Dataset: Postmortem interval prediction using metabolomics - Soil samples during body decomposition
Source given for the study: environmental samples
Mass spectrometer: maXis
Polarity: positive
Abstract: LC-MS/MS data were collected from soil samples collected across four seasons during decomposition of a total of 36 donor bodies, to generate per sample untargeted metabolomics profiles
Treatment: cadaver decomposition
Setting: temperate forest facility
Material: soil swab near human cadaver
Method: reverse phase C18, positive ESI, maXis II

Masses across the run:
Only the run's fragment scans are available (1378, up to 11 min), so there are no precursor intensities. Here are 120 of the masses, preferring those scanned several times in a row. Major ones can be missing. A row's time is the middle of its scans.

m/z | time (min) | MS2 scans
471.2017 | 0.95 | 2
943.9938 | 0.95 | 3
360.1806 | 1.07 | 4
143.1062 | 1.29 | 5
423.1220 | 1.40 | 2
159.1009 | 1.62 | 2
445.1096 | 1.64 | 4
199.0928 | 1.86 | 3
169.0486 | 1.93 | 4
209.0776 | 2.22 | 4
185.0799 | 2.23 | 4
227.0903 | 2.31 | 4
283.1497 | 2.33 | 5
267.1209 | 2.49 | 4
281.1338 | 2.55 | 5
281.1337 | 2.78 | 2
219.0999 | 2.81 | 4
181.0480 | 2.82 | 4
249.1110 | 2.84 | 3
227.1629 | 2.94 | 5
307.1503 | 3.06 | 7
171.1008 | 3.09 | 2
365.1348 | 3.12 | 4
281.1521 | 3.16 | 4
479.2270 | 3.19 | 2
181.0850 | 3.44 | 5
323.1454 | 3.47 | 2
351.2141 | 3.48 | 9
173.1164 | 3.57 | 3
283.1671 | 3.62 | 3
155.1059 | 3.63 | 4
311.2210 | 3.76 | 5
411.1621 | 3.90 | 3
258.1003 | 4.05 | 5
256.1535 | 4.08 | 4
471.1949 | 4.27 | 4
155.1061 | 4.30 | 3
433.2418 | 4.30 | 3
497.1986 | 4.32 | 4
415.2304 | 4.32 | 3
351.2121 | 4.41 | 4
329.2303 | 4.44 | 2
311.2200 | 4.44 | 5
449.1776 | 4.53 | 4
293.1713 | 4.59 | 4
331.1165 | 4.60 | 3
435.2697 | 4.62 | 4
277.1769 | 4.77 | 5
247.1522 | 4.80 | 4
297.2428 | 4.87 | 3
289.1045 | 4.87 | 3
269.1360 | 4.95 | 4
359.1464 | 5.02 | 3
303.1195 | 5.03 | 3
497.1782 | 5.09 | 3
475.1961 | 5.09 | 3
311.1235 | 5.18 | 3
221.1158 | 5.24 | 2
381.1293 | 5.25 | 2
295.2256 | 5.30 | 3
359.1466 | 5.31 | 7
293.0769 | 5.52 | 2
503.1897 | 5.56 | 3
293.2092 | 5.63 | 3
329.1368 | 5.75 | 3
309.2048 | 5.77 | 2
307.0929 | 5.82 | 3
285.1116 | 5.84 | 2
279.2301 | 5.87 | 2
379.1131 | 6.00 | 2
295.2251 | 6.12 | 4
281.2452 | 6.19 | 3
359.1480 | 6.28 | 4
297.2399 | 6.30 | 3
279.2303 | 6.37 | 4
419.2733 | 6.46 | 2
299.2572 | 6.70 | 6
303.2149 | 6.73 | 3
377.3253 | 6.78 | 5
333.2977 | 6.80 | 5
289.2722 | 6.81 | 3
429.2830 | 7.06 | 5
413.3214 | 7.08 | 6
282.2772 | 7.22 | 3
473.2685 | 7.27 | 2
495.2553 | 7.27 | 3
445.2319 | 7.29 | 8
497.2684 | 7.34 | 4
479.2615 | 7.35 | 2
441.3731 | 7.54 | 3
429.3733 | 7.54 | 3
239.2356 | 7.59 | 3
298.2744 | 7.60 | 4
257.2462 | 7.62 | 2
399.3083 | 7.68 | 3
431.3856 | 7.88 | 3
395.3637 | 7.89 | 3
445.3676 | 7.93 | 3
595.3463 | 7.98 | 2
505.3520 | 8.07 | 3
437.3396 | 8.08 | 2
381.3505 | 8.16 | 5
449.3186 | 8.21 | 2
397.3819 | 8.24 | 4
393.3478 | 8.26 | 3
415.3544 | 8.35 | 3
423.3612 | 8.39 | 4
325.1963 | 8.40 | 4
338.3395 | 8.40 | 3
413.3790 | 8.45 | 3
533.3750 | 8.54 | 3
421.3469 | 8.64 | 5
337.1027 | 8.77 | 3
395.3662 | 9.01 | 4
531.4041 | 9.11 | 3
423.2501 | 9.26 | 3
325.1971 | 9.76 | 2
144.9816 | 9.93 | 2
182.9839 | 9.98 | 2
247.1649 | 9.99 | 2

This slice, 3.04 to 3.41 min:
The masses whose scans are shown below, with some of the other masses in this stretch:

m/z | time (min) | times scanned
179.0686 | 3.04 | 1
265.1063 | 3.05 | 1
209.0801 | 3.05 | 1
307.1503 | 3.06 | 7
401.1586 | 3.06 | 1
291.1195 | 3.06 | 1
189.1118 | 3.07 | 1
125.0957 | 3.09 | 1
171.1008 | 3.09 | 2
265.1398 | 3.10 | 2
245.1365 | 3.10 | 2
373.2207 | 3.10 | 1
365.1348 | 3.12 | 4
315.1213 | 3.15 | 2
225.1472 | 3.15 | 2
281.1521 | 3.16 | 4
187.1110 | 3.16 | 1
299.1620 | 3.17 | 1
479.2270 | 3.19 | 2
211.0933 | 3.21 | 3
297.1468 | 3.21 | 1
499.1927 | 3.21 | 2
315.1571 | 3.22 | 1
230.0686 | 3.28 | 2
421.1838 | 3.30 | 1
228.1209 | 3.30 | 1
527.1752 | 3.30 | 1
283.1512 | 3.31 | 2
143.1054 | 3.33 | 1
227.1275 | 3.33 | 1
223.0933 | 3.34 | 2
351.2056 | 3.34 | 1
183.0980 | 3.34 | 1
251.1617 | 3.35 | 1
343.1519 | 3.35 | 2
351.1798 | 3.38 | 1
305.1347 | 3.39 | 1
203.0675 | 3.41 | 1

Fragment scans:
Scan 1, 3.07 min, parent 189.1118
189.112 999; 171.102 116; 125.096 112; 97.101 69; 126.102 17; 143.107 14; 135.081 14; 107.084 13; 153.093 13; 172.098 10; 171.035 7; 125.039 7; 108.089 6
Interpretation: [M+H]+ of Azelaic acid (C9H16O4); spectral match. O=C(O)CCCCCCCC(=O)O. Belongs to Lipids and lipid-like molecules / Fatty Acyls.
Fragment ions:
97.101 C7H13+ (loss of C2H4O4)
107.084 C8H11+
125.096 C8H13O+ (loss of CH2O2 + H2O)
135.081 C9H11O+ (loss of 3 H2O)
143.107 C8H15O2+ (loss of CH2O2)
153.093 C9H13O2+ (loss of 2 H2O)
171.102 C9H15O3+ (loss of H2O)
189.112 C9H17O4+ (precursor)

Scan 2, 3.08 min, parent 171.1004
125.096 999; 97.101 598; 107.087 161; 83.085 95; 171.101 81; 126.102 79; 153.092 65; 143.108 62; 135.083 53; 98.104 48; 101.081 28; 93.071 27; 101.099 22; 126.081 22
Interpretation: Appears at about the same time as scan 1, and the two masses fit one molecule, C9H16O4, as [M+H]+ there and [M+H-H2O]+ here. So this ion is probably C9H15O3+.
Fragment ions:
83.085 C6H11+ (loss of C3H4O3)
97.101 C7H13+ (loss of C2H2O3)
107.087 C8H11+ (loss of CH2O2 + H2O)
125.096 C8H13O+ (loss of CH2O2)
143.108 C8H15O2+ (loss of CO)
153.092 C9H13O2+ (loss of H2O)
171.101 C9H15O3+ (precursor)

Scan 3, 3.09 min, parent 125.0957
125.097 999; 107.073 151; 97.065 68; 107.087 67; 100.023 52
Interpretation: Ion formula C8H13O+; adduct and structure open. Possibly formed in the source.

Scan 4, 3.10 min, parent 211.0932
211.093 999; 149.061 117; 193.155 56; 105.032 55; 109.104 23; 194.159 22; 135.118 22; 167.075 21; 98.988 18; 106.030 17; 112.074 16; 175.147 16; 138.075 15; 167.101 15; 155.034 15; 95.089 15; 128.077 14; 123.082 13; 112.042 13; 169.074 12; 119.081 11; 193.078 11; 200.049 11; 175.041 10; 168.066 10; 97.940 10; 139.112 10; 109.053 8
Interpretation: Best ion formula, uncertain: C9H16NaO4+.

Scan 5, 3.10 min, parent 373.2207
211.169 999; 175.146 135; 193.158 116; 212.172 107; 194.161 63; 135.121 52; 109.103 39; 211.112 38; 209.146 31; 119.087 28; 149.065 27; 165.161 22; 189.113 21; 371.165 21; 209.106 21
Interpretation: Likely formula C19H32O7 ([M+H]+, ion C19H33O7+). A better scan would help confirm this. (p = 0.86).
Candidates for C19H32O7 [M+H]+, with the chance of each:
Megastigm-5-en-4-one 9-glucoside, CC1=C(CCC(C)OC2OC(CO)C(O)C(O)C2O)C(C)(C)CCC1=O 0.17
CC1=CC(=O)CC(C)(C)C1CCC(C)OC1OC(CO)C(O)C(O)C1O 0.03
other 0.80
Fragment ions:
193.158 C13H21O+
211.169 C13H23O2+

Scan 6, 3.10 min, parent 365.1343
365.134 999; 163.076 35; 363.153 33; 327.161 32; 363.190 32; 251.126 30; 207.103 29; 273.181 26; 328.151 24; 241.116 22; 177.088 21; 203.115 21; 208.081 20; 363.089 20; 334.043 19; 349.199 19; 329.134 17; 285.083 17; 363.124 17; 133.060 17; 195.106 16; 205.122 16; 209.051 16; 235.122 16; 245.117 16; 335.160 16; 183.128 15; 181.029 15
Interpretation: Ion formula C20H22NaO5+; adduct and structure open. This ion alone may not settle the call.

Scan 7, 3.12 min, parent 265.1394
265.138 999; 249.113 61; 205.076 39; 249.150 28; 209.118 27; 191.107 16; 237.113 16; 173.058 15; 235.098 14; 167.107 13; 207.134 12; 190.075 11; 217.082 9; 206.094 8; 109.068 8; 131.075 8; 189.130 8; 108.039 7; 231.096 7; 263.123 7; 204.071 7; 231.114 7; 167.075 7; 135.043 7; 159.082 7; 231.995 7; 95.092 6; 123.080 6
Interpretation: Best ion formula, uncertain: C13H22NaO4+. The call may need more than this one scan.

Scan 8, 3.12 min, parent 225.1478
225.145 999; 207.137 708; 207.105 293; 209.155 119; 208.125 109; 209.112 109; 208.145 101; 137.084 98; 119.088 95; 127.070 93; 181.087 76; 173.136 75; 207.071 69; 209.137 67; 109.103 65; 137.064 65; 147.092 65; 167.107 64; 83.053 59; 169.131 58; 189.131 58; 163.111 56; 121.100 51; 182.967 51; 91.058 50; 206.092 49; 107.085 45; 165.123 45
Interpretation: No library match. Formula: undetermined. Losses from the precursor: H2O to 207.137.

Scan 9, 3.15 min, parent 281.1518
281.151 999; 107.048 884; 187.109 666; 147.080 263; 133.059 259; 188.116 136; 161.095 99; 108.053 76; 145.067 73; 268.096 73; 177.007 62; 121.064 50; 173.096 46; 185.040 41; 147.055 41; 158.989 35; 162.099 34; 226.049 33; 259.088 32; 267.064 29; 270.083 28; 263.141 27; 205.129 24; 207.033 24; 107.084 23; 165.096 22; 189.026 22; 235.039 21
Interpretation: Best ion formula, uncertain: C19H21O2+. (p = 0.70).
Candidates, with the chance of each:
4-[7-(4-hydroxyphenyl)hepta-1,6-dienyl]phenol, Oc1ccc(C=CCCCC=Cc2ccc(O)cc2)cc1 as [M+H]+ 0.19
1,7-bis(4-hydroxyphenyl)-(6E)-6-hepten-3-ol, Oc1ccc(C=CCCC(O)CCc2ccc(O)cc2)cc1 as [M+H-H2O]+ 0.11
other 0.70
Fragment ions:
107.048 C7H7O+
121.064 C8H9O+
147.080 C10H11O+
161.095 C11H13O+
173.096 C12H13O+
281.151 C19H21O2+ (precursor)

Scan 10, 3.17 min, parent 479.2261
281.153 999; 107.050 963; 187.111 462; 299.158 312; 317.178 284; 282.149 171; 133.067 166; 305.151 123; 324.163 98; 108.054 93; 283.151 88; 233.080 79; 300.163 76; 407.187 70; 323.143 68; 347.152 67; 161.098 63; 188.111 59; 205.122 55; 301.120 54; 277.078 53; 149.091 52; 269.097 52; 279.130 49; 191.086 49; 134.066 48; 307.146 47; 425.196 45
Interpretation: [M+H]+ of C25H34O9; a weak lead is OCC1OC(OC(CCc2ccc(O)cc2)CC(O)CCc2ccc(O)cc2)C(O)C(O)C1O or something close to it. (p = 0.51).
Candidates for C25H34O9 [M+H]+, with the chance of each:
OCC1OC(OC(CCc2ccc(O)cc2)CC(O)CCc2ccc(O)cc2)C(O)C(O)C1O 0.32
OCC1OC(OC(CCc2ccc(O)cc2)C(O)CCCc2ccc(O)cc2)C(O)C(O)C1O 0.04
other 0.64
Fragment ions:
107.050 C7H7O+
161.098 C11H13O+
187.111 C13H15O+
191.086 C15H11+
205.122 C13H17O2+
233.080 C13H13O4+
281.153 C19H21O2+
317.178 C19H25O4+
347.152 C19H23O6+
407.187 C25H27O5+
425.196 C25H29O6+ (loss of 3 H2O)

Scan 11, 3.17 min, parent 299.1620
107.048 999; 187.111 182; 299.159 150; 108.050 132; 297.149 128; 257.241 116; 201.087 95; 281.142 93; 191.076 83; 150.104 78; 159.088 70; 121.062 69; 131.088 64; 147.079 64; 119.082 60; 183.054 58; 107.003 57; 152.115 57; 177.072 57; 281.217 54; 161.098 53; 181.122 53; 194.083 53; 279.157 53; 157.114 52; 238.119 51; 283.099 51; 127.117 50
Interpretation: Best ion formula, uncertain: C19H23O3+. (p = 0.60).
Fragment ions:
107.048 C7H7O+
147.079 C10H11O+
161.098 C11H13O+
181.122 C11H17O2+
187.111 C13H15O+

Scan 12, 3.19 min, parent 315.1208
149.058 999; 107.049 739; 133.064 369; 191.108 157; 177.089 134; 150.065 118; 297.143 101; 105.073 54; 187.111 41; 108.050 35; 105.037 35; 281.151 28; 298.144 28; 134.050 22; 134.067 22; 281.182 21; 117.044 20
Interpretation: [M+H]+ of C18H18O5, probably Diethylene glycol dibenzoate, O=C(OCCOCCOC(=O)c1ccccc1)c1ccccc1. (p = 0.85). Likely class: Benzene and substituted derivatives.
Candidates for C18H18O5 [M+H]+, with the chance of each:
Diethylene glycol dibenzoate, O=C(OCCOCCOC(=O)c1ccccc1)c1ccccc1 0.85
other 0.15
Fragment ions:
107.049 C7H7O+
133.064 C9H9O+
149.058 C9H9O2+
177.089 C11H13O2+
187.111 C13H15O+
191.108 C12H15O2+

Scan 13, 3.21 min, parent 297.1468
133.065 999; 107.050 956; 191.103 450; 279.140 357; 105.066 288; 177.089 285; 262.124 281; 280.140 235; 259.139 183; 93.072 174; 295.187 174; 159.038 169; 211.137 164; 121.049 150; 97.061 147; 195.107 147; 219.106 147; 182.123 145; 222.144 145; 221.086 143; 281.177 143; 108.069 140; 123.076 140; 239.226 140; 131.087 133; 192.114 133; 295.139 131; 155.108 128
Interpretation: Best ion formula, uncertain: C19H21O3+. Much of the strong signal is not assigned to this ion.

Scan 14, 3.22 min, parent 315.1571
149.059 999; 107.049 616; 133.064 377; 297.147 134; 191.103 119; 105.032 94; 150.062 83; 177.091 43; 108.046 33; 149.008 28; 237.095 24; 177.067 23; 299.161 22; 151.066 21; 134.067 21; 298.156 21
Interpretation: [M+H]+ of C19H22O4; probably Platyphyllonol, O=C(CCc1ccc(O)cc1)CC(O)CCc1ccc(O)cc1 or a near isomer. (p = 0.82). Likely class: Diarylheptanoids.
Candidates for C19H22O4 [M+H]+, with the chance of each:
Platyphyllonol, O=C(CCc1ccc(O)cc1)CC(O)CCc1ccc(O)cc1 0.21
other 0.79
Fragment ions:
105.032 C7H5O+
107.049 C7H7O+
133.064 C9H9O+
149.059 C9H9O2+
177.091 C11H13O2+
297.147 C19H21O3+ (loss of H2O)

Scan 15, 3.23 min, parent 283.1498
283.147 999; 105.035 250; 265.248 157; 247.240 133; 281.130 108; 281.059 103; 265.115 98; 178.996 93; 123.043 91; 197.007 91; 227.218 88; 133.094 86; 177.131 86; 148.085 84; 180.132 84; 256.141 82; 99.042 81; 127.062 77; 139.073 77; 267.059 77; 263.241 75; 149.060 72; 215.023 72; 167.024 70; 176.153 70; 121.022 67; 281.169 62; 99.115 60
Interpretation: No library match. Formula: undetermined. Losses from the precursor: HCN to 256.141. Low-mass fragments fit 99.115 C7H15+.

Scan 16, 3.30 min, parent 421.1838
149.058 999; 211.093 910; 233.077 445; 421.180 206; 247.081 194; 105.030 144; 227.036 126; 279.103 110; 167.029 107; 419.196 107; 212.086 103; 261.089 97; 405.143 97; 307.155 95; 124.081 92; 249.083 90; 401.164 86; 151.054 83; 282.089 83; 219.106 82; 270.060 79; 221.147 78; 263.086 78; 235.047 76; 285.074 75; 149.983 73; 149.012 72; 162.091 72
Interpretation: Ion formula C22H29O8+; adduct and structure open. This ion alone may not settle the call. Much of the strong signal is not assigned to this ion.

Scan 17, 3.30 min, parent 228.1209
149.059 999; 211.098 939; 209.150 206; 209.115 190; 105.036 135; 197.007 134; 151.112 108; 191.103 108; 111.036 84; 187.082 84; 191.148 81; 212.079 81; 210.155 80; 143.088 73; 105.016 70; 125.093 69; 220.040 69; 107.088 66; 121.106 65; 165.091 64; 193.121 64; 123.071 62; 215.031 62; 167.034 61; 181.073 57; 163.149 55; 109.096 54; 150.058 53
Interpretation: [M+NH4]+ of C11H14O4, probably 2-(2-Hydroxyethoxy)ethyl benzoate, O=C(OCCOCCO)c1ccccc1. (p = 0.70). Likely class: Benzene and substituted derivatives. A better scan would help confirm this.
Candidates for C11H14O4 [M+NH4]+, with the chance of each:
2-(2-Hydroxyethoxy)ethyl benzoate, O=C(OCCOCCO)c1ccccc1 0.70
other 0.30
Fragment ions:
149.059 C9H9O2+
151.112 C10H15O+ (loss of CH3NO3)
165.091 C10H13O2+ (loss of CH5NO2)
211.098 C11H15O4+ (loss of NH3)

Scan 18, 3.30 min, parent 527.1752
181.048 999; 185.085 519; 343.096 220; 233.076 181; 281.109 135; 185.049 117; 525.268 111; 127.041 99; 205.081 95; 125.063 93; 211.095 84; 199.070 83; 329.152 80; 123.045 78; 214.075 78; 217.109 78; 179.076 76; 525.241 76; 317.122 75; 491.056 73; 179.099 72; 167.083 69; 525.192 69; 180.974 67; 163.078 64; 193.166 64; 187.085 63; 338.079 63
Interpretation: Best ion formula, uncertain: C24H31O13+. A better scan would help confirm this. Much of the strong signal is not assigned to this ion.

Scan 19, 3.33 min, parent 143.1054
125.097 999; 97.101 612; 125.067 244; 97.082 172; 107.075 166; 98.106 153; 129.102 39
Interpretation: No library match. Tentative formulas, best first: C8H15O2+, score 0.87. Top candidate: [M+H]+ of C8H14O2. If C8H15O2+: assigned product ions: 125.097 C8H13O+, 97.101 C7H13+. Losses from the precursor: CH2O2 to 97.101.

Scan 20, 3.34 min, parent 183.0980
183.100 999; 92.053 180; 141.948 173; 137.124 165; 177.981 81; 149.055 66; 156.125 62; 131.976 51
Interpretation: Ion formula C6H11N6O+; adduct and structure open. A better scan would help confirm this.

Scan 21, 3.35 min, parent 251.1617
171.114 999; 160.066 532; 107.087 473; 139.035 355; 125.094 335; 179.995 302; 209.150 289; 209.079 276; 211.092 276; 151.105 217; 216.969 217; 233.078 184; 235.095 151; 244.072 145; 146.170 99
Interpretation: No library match. Formula: undetermined. Losses from the precursor: C2H2O to 209.150. Low-mass fragments fit 107.087 C8H11+.

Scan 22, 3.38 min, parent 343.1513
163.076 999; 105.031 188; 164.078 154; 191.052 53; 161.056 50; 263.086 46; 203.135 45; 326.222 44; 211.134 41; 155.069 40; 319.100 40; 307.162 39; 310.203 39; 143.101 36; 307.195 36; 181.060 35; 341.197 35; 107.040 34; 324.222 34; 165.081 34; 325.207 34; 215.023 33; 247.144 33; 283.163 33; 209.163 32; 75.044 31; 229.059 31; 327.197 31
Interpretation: Tentatively Di(propylene glycol) dibenzoate, CC(COCC(C)OC(=O)c1ccccc1)OC(=O)c1ccccc1 (C20H22O5, [M+H]+). (p = 0.51).
Candidates for C20H22O5 [M+H]+, with the chance of each:
Di(propylene glycol) dibenzoate, CC(COCC(C)OC(=O)c1ccccc1)OC(=O)c1ccccc1 0.51
2-(2-benzoyloxypropoxy)propyl benzoate, CC(COC(=O)c1ccccc1)OCC(C)OC(=O)c1ccccc1 0.07
other 0.42
Fragment ions:
155.069 C8H11O3+
163.076 C10H11O2+
211.134 C12H19O3+

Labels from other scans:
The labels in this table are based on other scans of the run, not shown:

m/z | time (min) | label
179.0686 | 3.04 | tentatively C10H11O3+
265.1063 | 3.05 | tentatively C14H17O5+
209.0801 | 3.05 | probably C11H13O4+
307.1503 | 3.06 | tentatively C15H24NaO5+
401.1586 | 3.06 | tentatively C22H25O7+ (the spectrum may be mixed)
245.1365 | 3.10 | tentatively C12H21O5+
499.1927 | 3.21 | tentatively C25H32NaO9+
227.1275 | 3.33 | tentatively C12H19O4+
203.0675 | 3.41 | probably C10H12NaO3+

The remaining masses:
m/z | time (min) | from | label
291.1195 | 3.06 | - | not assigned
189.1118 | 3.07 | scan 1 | putatively Azelaic acid, C9H16O4 [M+H]+
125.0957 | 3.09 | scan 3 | probably C8H13O+
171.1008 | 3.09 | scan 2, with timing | probably [M+H-H2O]+ of the molecule that gives 189.1118 (putatively Azelaic acid)
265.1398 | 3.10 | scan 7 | tentatively C13H22NaO4+
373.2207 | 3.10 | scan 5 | probably C19H32O7 [M+H]+
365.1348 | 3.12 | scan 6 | probably C20H22NaO5+
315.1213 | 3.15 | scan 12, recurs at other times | likely Diethylene glycol dibenzoate, C18H18O5 [M+H]+, usually a lab contaminant (perhaps background, or a peak's tail)
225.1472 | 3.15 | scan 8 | not assigned
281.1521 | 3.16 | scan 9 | tentatively C19H21O2+
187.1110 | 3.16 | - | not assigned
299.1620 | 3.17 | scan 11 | tentatively C19H23O3+
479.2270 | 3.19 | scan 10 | tentatively OCC1OC(OC(CCc2ccc(O)cc2)CC(O)CCc2ccc(O)cc2)C(O)C(O)C1O or an isomer, C25H34O9 [M+H]+
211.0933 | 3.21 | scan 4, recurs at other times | tentatively C9H16NaO4+ (perhaps background, or a peak's tail)
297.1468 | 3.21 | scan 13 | tentatively C19H21O3+ (the spectrum may be mixed)
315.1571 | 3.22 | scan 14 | likely Platyphyllonol or an isomer, C19H22O4 [M+H]+
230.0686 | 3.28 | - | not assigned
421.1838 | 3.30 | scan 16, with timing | probably [2M+H]+ of the molecule that gives 228.1209 (likely 2-(2-Hydroxyethoxy)ethyl benzoate), usually a lab contaminant
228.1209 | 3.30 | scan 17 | likely 2-(2-Hydroxyethoxy)ethyl benzoate, C11H14O4 [M+NH4]+, usually a lab contaminant
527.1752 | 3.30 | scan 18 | tentatively C24H31O13+ (the spectrum may be mixed)
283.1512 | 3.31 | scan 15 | not assigned
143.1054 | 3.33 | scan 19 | not assigned
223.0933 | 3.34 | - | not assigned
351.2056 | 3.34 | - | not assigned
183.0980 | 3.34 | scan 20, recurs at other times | probably C6H11N6O+ (perhaps background, or a peak's tail)
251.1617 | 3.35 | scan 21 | not assigned
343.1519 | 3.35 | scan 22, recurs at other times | tentatively Di(propylene glycol) dibenzoate, C20H22O5 [M+H]+, usually a lab contaminant (perhaps background, or a peak's tail)
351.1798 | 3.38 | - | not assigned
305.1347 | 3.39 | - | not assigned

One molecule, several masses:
- At 3.07 min, 2 masses probably come from one molecule, putatively Azelaic acid (C9H16O4): 189.1118 [M+H]+ and 171.1008 [M+H-H2O]+.
- At 3.30 min, 2 masses probably come from one molecule, likely 2-(2-Hydroxyethoxy)ethyl benzoate (C11H14O4), usually a lab contaminant: 228.1209 [M+NH4]+ and 421.1838 [2M+H]+.